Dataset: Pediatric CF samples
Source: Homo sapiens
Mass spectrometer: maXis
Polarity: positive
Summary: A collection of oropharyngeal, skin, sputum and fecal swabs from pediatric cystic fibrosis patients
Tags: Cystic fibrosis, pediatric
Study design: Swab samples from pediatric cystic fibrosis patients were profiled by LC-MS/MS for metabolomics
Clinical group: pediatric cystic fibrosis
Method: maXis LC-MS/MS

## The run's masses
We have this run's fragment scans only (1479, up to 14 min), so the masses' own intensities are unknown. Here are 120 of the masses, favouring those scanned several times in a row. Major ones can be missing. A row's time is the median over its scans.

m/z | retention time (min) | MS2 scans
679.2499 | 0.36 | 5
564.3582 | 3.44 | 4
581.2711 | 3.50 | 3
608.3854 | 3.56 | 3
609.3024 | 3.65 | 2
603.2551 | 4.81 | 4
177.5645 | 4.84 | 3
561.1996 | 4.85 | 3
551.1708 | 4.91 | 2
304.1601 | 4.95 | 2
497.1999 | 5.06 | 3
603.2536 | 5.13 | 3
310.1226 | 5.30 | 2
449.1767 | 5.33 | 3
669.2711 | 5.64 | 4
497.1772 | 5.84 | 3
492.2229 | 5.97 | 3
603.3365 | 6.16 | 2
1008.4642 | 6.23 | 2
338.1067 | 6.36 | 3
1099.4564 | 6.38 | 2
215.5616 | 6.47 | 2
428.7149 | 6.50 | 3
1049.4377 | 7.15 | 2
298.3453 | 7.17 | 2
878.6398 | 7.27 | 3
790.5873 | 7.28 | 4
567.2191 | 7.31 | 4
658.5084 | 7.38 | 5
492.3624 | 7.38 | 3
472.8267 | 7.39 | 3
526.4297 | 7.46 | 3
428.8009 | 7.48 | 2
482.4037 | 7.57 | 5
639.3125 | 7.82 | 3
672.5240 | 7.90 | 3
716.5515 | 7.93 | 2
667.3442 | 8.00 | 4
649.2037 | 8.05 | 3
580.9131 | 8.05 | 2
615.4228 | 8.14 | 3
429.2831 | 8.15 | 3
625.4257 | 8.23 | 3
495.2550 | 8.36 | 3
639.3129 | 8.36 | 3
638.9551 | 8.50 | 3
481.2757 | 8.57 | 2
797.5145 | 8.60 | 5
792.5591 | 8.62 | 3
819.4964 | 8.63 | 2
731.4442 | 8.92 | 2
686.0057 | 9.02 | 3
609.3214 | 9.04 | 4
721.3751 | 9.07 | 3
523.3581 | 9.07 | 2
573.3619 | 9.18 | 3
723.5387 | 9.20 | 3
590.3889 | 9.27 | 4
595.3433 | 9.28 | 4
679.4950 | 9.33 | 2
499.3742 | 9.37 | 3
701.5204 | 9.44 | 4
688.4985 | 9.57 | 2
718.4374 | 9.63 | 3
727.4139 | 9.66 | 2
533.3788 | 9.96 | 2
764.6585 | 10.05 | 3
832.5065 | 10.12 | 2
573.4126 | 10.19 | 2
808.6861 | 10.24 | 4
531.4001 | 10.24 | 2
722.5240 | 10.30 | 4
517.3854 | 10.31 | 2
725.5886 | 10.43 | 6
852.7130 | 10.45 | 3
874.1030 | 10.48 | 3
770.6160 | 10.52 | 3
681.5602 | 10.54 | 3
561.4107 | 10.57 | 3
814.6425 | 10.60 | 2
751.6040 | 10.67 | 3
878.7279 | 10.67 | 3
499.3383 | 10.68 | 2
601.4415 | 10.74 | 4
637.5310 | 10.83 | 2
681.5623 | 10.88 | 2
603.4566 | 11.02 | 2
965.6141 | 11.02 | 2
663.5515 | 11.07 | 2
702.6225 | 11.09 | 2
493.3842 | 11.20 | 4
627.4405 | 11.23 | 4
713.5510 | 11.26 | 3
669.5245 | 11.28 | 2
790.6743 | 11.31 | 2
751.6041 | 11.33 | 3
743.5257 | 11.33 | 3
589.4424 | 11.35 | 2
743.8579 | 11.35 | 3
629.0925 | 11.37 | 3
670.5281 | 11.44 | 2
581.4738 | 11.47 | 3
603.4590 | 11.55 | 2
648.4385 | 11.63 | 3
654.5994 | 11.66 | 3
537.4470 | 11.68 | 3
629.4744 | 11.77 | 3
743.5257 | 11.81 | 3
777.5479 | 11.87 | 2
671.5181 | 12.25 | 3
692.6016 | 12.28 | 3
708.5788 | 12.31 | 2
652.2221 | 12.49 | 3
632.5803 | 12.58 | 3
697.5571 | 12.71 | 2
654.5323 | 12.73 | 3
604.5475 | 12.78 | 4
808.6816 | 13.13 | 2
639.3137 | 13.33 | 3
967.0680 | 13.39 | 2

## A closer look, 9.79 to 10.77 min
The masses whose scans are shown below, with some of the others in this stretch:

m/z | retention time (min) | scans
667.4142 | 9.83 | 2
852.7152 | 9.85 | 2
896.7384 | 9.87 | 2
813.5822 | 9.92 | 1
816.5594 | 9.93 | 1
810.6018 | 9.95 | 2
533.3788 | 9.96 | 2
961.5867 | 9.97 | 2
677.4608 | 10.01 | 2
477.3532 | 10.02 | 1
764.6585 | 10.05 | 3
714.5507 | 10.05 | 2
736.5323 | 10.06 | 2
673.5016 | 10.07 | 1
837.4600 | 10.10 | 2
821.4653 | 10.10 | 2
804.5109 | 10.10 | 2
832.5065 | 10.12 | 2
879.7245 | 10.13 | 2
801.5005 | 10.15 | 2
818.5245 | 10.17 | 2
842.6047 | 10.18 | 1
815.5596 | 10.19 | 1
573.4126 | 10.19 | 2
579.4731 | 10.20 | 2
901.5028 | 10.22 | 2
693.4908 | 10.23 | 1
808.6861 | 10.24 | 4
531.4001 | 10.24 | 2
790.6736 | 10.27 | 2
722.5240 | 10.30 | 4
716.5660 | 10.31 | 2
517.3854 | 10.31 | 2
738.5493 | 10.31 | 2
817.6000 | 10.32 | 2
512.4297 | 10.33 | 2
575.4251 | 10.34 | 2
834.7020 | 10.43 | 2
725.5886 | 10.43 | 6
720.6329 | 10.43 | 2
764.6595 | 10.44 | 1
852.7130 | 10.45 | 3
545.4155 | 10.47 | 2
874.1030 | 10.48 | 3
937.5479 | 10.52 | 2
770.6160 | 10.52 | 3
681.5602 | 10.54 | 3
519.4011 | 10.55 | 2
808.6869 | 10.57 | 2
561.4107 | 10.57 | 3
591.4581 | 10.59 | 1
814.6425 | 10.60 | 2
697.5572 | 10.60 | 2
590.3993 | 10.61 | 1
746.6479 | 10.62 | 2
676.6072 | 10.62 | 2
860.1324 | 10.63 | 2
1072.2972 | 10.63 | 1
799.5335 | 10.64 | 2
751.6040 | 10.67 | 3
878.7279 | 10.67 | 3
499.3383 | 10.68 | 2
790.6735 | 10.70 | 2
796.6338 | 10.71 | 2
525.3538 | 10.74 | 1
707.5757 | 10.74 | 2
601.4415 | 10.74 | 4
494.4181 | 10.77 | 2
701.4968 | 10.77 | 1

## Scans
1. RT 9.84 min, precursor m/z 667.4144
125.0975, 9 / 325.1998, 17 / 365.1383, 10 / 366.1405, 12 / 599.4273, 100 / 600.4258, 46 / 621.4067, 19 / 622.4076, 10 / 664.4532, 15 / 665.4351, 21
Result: Tentative composition C38H60NaO8+. This scan alone may not settle the call.

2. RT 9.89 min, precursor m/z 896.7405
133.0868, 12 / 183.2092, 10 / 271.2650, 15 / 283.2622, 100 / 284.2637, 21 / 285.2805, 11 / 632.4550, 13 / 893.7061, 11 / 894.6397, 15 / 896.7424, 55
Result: No annotation.

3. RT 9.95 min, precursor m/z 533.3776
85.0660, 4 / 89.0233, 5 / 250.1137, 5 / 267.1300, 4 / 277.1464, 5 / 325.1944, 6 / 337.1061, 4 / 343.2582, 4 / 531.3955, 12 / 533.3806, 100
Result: Tentative composition C30H54NaO6+. This ion alone may not settle the call.

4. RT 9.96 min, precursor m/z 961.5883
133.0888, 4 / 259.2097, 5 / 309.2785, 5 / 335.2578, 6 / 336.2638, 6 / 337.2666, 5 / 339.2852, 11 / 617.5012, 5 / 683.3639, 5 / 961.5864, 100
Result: Unassigned.

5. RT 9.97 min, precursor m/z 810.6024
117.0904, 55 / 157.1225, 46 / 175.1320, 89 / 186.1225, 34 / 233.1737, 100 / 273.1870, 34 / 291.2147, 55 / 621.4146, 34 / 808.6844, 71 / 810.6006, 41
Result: A weak lead: PC 38:4, C46H84NO8P, [M+H]+. This scan alone may not settle the call.
Peak assignments: 810.6006 = C46H85NO8P+ precursor; 621.4146 = C35H60NO6P+•; 291.2147 = C15H31O5+; 233.1737 = C12H25O4+; 175.1320 = C9H19O3+; 157.1225 = C9H17O2+; 117.0904 = C6H13O2+

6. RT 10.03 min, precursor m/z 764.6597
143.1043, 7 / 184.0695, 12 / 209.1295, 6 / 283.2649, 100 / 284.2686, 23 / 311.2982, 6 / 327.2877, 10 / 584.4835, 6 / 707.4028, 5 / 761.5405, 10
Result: Tentative composition C43H90NO9+. This scan alone may not settle the call.

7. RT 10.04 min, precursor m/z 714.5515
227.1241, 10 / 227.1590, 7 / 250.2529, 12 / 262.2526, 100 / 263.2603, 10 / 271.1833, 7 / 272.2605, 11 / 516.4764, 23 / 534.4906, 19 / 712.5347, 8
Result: Probably HexCer 34:2;O3, C40H75NO9, as [M+H]+.
Peak assignments: 516.4764 = C34H62NO2+; 262.2526 = C18H32N+; 250.2529 = C17H32N+

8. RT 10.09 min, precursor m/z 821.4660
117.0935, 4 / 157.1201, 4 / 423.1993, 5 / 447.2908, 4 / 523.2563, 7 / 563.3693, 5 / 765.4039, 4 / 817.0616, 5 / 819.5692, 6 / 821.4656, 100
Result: Tentative composition C42H70NaO14+. This scan alone may not settle the call.

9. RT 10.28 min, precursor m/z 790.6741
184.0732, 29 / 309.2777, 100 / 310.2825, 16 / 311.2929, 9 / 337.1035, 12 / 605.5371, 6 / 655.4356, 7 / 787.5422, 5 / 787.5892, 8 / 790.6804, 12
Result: Ion C45H92NO9+, likely [M+NH4]+ of C45H88O9; structure open. This scan alone may not settle the call.
Structure candidates for C45H88O9 [M+NH4]+, most likely first: CCCCCCCCC=CCCCCCCCC(=O)OCCOCCOCCOCCOCCOCCOCCOCCCCCCCCCCCCC (in silico) 0.15; none of these 0.85
Peak assignments: 790.6804 = C45H92NO9+ precursor; 311.2929 = C20H39O2+; 309.2777 = C20H37O2+

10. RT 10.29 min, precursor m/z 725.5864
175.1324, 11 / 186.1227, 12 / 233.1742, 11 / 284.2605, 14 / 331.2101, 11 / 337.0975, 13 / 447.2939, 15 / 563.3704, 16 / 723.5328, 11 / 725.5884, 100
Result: Tentative composition C41H82NaO8+. This ion alone may not settle the call.

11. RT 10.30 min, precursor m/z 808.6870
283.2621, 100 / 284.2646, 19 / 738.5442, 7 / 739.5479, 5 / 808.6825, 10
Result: Tentatively CCCCCCCCCCCCCCCC(=O)OCCOCCOCCOCCOCCOCCOCCOCCOCCCCCCCCCCCCC or a related isomer (C45H90O10, [M+NH4]+). This scan alone may not settle the call.
Peak assignments: 808.6825 = C45H94NO10+ precursor; 283.2621 = C18H35O2+

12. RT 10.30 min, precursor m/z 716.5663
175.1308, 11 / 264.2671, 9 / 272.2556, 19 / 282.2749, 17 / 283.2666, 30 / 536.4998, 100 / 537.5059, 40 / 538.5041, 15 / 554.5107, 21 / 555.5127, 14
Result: Ion C40H78NO9+, likely [M+H]+ of C40H77NO9; structure open. This scan alone may not settle the call.
Peak assignments: 555.5127 = C38H67O2+; 554.5107 = C34H68NO4+; 536.4998 = C34H66NO3+; 264.2671 = C18H34N+

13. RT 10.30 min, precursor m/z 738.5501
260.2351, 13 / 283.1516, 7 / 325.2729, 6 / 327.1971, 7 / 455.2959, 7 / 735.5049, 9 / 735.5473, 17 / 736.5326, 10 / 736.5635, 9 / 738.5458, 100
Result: Elutes with scan 12, and together they fit one molecule, C40H77NO9, as [M+H]+ there and [M+Na]+ here. The ion is then C40H77NNaO9+.

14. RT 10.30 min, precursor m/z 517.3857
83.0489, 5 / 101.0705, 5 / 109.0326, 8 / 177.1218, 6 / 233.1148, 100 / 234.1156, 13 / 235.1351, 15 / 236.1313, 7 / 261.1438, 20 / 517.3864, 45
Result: Tentative composition C30H54NaO5+. This ion alone may not settle the call.
Peak assignments: 517.3864 = C30H54NaO5+ precursor; 233.1148 = C12H18NaO3+; 83.0489 = C5H7O+

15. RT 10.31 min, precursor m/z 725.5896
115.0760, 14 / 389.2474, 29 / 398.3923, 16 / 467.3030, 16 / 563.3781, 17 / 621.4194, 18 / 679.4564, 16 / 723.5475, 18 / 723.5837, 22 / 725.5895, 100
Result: Unknown.

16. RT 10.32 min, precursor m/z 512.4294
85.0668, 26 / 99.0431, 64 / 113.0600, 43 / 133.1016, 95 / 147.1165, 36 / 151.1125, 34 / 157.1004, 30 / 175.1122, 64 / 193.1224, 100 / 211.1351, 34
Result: Tentative composition C30H58NO5+.
Peak assignments: 211.1351 = C15H17N+•; 193.1224 = C12H17O2+; 175.1122 = C12H15O+; 157.1004 = C12H13+; 147.1165 = C11H15+; 133.1016 = C10H13+; 113.0600 = C6H9O2+; 99.0431 = C5H7O2+

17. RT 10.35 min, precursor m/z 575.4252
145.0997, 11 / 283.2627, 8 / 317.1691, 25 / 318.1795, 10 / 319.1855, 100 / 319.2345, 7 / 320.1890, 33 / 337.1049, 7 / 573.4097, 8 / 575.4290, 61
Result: Tentative composition C35H59O6+. This scan alone may not settle the call. Much of the strong signal is not assigned to this ion.

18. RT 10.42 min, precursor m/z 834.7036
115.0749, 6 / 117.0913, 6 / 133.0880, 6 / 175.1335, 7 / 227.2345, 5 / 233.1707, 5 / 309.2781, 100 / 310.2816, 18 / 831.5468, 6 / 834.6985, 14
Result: Low-mass fragments fit 117.0913 C6H13O2+.

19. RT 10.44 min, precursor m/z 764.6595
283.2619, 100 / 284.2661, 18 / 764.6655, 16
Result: Tentatively CCCCCCCCCCCCCCCC(=O)OCCOCCOCCOCCOCCOCCOCCOCCCCCCCCCCCCC or a related isomer (C43H86O9, [M+NH4]+).
Peak assignments: 764.6655 = C43H90NO9+ precursor; 283.2619 = C18H35O2+

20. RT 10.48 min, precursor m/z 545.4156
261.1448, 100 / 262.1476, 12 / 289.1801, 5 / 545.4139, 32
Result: Ion C32H58NaO5+, likely [M+Na]+ of C32H58O5; structure open.
Structure candidates for C32H58O5 [M+Na]+, most likely first: CCCCCCCCCCCCCCCCCC(=O)OC1CCC(C)C23OC(C)C(CC(O)C12C)C3O (in silico) 0.04; CCCCCCCCCCCCCCCCCC(=O)OC1CCC(O)C2CC(=O)OC(C)CCCCC12 (in silico) 0.03; CCCCCCCCCCCCCCCCCOC1OC2OC3(C)CCC4C(C)CCC(C1C)C24OO3 (in silico) 0.03; none of these 0.90
Peak assignments: 545.4139 = C32H58NaO5+ precursor; 289.1801 = C18H25O3+; 261.1448 = C14H22NaO3+

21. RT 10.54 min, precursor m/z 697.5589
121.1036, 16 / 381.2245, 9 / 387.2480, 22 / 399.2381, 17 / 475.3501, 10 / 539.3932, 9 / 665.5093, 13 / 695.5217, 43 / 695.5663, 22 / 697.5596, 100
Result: Not annotated.

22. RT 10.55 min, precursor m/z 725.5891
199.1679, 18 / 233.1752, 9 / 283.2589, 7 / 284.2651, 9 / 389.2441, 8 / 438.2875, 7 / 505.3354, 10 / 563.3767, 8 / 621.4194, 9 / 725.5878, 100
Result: Unknown.

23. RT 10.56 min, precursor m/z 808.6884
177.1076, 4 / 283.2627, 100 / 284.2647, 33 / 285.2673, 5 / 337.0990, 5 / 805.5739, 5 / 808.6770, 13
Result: Tentative composition C45H94NO10+.
Structure candidates for C45H90O10 [M+NH4]+, most likely first: CCCCCCCCCCCCCCCC(=O)OCCOCCOCCOCCOCCOCCOCCOCCOCCCCCCCCCCCCC 0.48; none of these 0.52
Peak assignments: 808.6770 = C45H94NO10+ precursor; 283.2627 = C18H35O2+

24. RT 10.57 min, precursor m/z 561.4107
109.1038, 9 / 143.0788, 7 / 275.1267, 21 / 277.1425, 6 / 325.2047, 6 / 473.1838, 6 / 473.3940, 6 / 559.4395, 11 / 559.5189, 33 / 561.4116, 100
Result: Tentative composition C34H57O6+. This scan alone may not settle the call.

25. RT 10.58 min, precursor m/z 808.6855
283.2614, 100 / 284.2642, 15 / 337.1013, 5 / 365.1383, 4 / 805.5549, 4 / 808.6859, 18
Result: Tentatively CCCCCCCCCCCCCCCC(=O)OCCOCCOCCOCCOCCOCCOCCOCCOCCCCCCCCCCCCC or a related isomer (C45H90O10, [M+NH4]+). This scan alone may not settle the call.
Peak assignments: 808.6859 = C45H94NO10+ precursor; 283.2614 = C18H35O2+

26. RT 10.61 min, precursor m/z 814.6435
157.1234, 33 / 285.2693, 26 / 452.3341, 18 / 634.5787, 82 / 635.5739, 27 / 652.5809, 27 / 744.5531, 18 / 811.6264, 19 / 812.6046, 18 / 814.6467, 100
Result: Precursor loses C6H12O6 to 634.5787.

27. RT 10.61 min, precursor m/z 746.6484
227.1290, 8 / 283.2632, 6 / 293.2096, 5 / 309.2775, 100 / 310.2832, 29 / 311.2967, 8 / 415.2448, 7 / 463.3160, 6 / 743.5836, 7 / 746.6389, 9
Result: Tentative composition C43H88NO8+. This ion alone may not settle the call.
Peak assignments: 309.2775 = C20H37O2+; 293.2096 = C18H29O3+; 283.2632 = C18H35O2+

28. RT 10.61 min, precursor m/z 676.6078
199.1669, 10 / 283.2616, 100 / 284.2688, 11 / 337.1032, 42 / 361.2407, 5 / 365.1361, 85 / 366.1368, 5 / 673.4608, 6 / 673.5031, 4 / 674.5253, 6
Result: Tentatively CCCCCCCCCCCCCCCC(=O)OCCOCCOCCOCCOCCOCCCCCCCCCCCCC or a related isomer (C39H78O7, [M+NH4]+).

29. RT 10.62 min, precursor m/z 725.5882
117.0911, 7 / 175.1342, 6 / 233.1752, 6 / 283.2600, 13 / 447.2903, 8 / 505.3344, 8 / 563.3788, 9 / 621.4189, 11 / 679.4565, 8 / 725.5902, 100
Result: Low-mass fragments fit 117.0911 C6H13O2+.

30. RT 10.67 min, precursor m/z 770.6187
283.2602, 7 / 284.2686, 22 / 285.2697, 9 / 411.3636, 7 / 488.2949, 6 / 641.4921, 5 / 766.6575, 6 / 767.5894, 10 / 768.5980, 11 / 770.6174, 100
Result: Unknown.

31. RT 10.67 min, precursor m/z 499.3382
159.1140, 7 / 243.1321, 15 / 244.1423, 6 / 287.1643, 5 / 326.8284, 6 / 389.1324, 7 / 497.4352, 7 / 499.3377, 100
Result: Tentative composition C29H48NaO5+. This ion alone may not settle the call.

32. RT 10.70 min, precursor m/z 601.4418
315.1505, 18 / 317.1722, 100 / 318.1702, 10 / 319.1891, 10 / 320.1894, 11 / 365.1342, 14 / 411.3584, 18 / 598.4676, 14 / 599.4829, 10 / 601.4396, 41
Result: Tentative composition C37H61O6+. This scan alone may not settle the call.
Peak assignments: 601.4396 = C37H61O6+ precursor; 319.1891 = C19H27O4+; 317.1722 = C19H25O4+

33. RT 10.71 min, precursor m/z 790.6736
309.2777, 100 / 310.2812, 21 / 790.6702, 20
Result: Ion C45H92NO9+, likely [M+NH4]+ of C45H88O9; structure open. This scan alone may not settle the call.
Structure candidates for C45H88O9 [M+NH4]+, most likely first: CCCCCCCCC=CCCCCCCCC(=O)OCCOCCOCCOCCOCCOCCOCCOCCCCCCCCCCCCC (in silico) 0.15; none of these 0.85
Peak assignments: 790.6702 = C45H92NO9+ precursor; 309.2777 = C20H37O2+

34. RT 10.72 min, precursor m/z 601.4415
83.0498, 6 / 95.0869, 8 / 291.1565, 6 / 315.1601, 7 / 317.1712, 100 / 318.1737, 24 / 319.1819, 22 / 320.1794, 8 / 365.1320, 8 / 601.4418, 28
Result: Tentative composition C37H61O6+. This scan alone may not settle the call. Much of the strong signal is not assigned to this ion.

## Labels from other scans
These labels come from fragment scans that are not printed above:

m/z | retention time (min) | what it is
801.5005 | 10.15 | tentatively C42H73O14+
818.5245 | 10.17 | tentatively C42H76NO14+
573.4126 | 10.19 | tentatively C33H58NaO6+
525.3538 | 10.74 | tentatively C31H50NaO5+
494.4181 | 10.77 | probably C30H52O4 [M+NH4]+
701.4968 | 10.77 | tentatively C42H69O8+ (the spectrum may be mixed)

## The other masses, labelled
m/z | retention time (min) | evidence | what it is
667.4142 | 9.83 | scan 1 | tentatively C38H60NaO8+
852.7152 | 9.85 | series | likely a PEG-type polymer or detergent, one of a series with steps of C2H4O
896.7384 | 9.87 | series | likely a PEG-type polymer or detergent, one of a series with steps of C2H4O
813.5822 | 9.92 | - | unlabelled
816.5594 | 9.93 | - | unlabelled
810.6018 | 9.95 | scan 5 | tentatively PC 38:4, C46H84NO8P [M+H]+
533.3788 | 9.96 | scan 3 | tentatively C30H54NaO6+
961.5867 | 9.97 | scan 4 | unlabelled
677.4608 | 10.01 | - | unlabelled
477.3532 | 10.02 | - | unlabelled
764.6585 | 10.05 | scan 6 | tentatively C43H90NO9+, in a PEG-type series, so probably a contaminant
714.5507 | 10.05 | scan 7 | likely HexCer 34:2;O3, C40H75NO9 [M+H]+
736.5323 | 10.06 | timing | probably [M+Na]+ of the molecule that gives 714.5507 (likely HexCer 34:2;O3)
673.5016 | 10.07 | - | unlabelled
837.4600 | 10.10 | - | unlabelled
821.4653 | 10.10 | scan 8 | tentatively C42H70NaO14+
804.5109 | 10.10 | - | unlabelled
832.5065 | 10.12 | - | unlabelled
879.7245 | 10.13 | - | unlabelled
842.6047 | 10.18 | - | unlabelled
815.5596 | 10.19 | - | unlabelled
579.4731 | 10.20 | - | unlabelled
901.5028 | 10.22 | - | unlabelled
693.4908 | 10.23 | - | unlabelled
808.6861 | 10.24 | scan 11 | tentatively CCCCCCCCCCCCCCCC(=O)OCCOCCOCCOCCOCCOCCOCCOCCOCCCCCCCCCCCCC or an isomer, C45H90O10 [M+NH4]+, usually a lab contaminant
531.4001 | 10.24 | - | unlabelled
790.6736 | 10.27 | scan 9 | probably C45H88O9 [M+NH4]+
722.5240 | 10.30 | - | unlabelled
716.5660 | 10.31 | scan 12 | probably C40H77NO9 [M+H]+
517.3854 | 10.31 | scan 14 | tentatively C30H54NaO5+
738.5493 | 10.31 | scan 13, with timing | probably [M+Na]+ of the molecule that gives 716.5660 (C40H77NO9)
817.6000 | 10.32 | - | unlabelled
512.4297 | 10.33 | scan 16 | tentatively C30H58NO5+
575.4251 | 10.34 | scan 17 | tentatively C35H59O6+ (the spectrum may be mixed)
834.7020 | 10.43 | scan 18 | unlabelled
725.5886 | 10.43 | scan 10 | tentatively C41H82NaO8+
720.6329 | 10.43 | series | likely a PEG-type polymer or detergent, one of a series with steps of C2H4O
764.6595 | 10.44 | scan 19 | tentatively CCCCCCCCCCCCCCCC(=O)OCCOCCOCCOCCOCCOCCOCCOCCCCCCCCCCCCC or an isomer, C43H86O9 [M+NH4]+, usually a lab contaminant
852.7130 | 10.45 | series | likely a PEG-type polymer or detergent, one of a series with steps of C2H4O
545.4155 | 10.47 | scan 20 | probably C32H58O5 [M+Na]+
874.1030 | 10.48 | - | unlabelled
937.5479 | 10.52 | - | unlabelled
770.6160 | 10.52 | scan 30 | unlabelled
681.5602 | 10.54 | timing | probably [M+Na]+ of the molecule that gives 676.6072 (C39H78O7), usually a lab contaminant
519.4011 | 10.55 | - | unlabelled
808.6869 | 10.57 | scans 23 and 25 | tentatively CCCCCCCCCCCCCCCC(=O)OCCOCCOCCOCCOCCOCCOCCOCCOCCCCCCCCCCCCC or an isomer, C45H90O10 [M+NH4]+, usually a lab contaminant
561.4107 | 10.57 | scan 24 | tentatively C34H57O6+
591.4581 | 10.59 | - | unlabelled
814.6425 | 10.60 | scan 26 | unlabelled
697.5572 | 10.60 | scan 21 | unlabelled
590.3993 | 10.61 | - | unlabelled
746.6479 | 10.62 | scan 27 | tentatively C43H88NO8+
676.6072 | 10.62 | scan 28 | tentatively CCCCCCCCCCCCCCCC(=O)OCCOCCOCCOCCOCCOCCCCCCCCCCCCC or an isomer, C39H78O7 [M+NH4]+, usually a lab contaminant
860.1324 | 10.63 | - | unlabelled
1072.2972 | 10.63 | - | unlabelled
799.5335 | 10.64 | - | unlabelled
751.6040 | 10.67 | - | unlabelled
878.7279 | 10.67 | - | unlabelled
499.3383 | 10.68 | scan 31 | tentatively C29H48NaO5+
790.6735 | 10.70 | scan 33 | probably C45H88O9 [M+NH4]+
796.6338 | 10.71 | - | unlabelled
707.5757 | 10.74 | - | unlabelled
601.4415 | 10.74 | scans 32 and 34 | tentatively C37H61O6+

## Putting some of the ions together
- At 10.05 min, 2 masses probably come from one molecule, likely HexCer 34:2;O3 (C40H75NO9): 714.5507 [M+H]+ and 736.5323 [M+Na]+.
- At 10.31 min, 2 masses probably come from one molecule, C40H77NO9: 716.5660 [M+H]+ and 738.5493 [M+Na]+.
- At 10.62 min, 2 masses probably come from one molecule, tentatively CCCCCCCCCCCCCCCC(=O)OCCOCCOCCOCCOCCOCCCCCCCCCCCCC or an isomer (C39H78O7), usually a lab contaminant: 676.6072 [M+NH4]+ and 681.5602 [M+Na]+.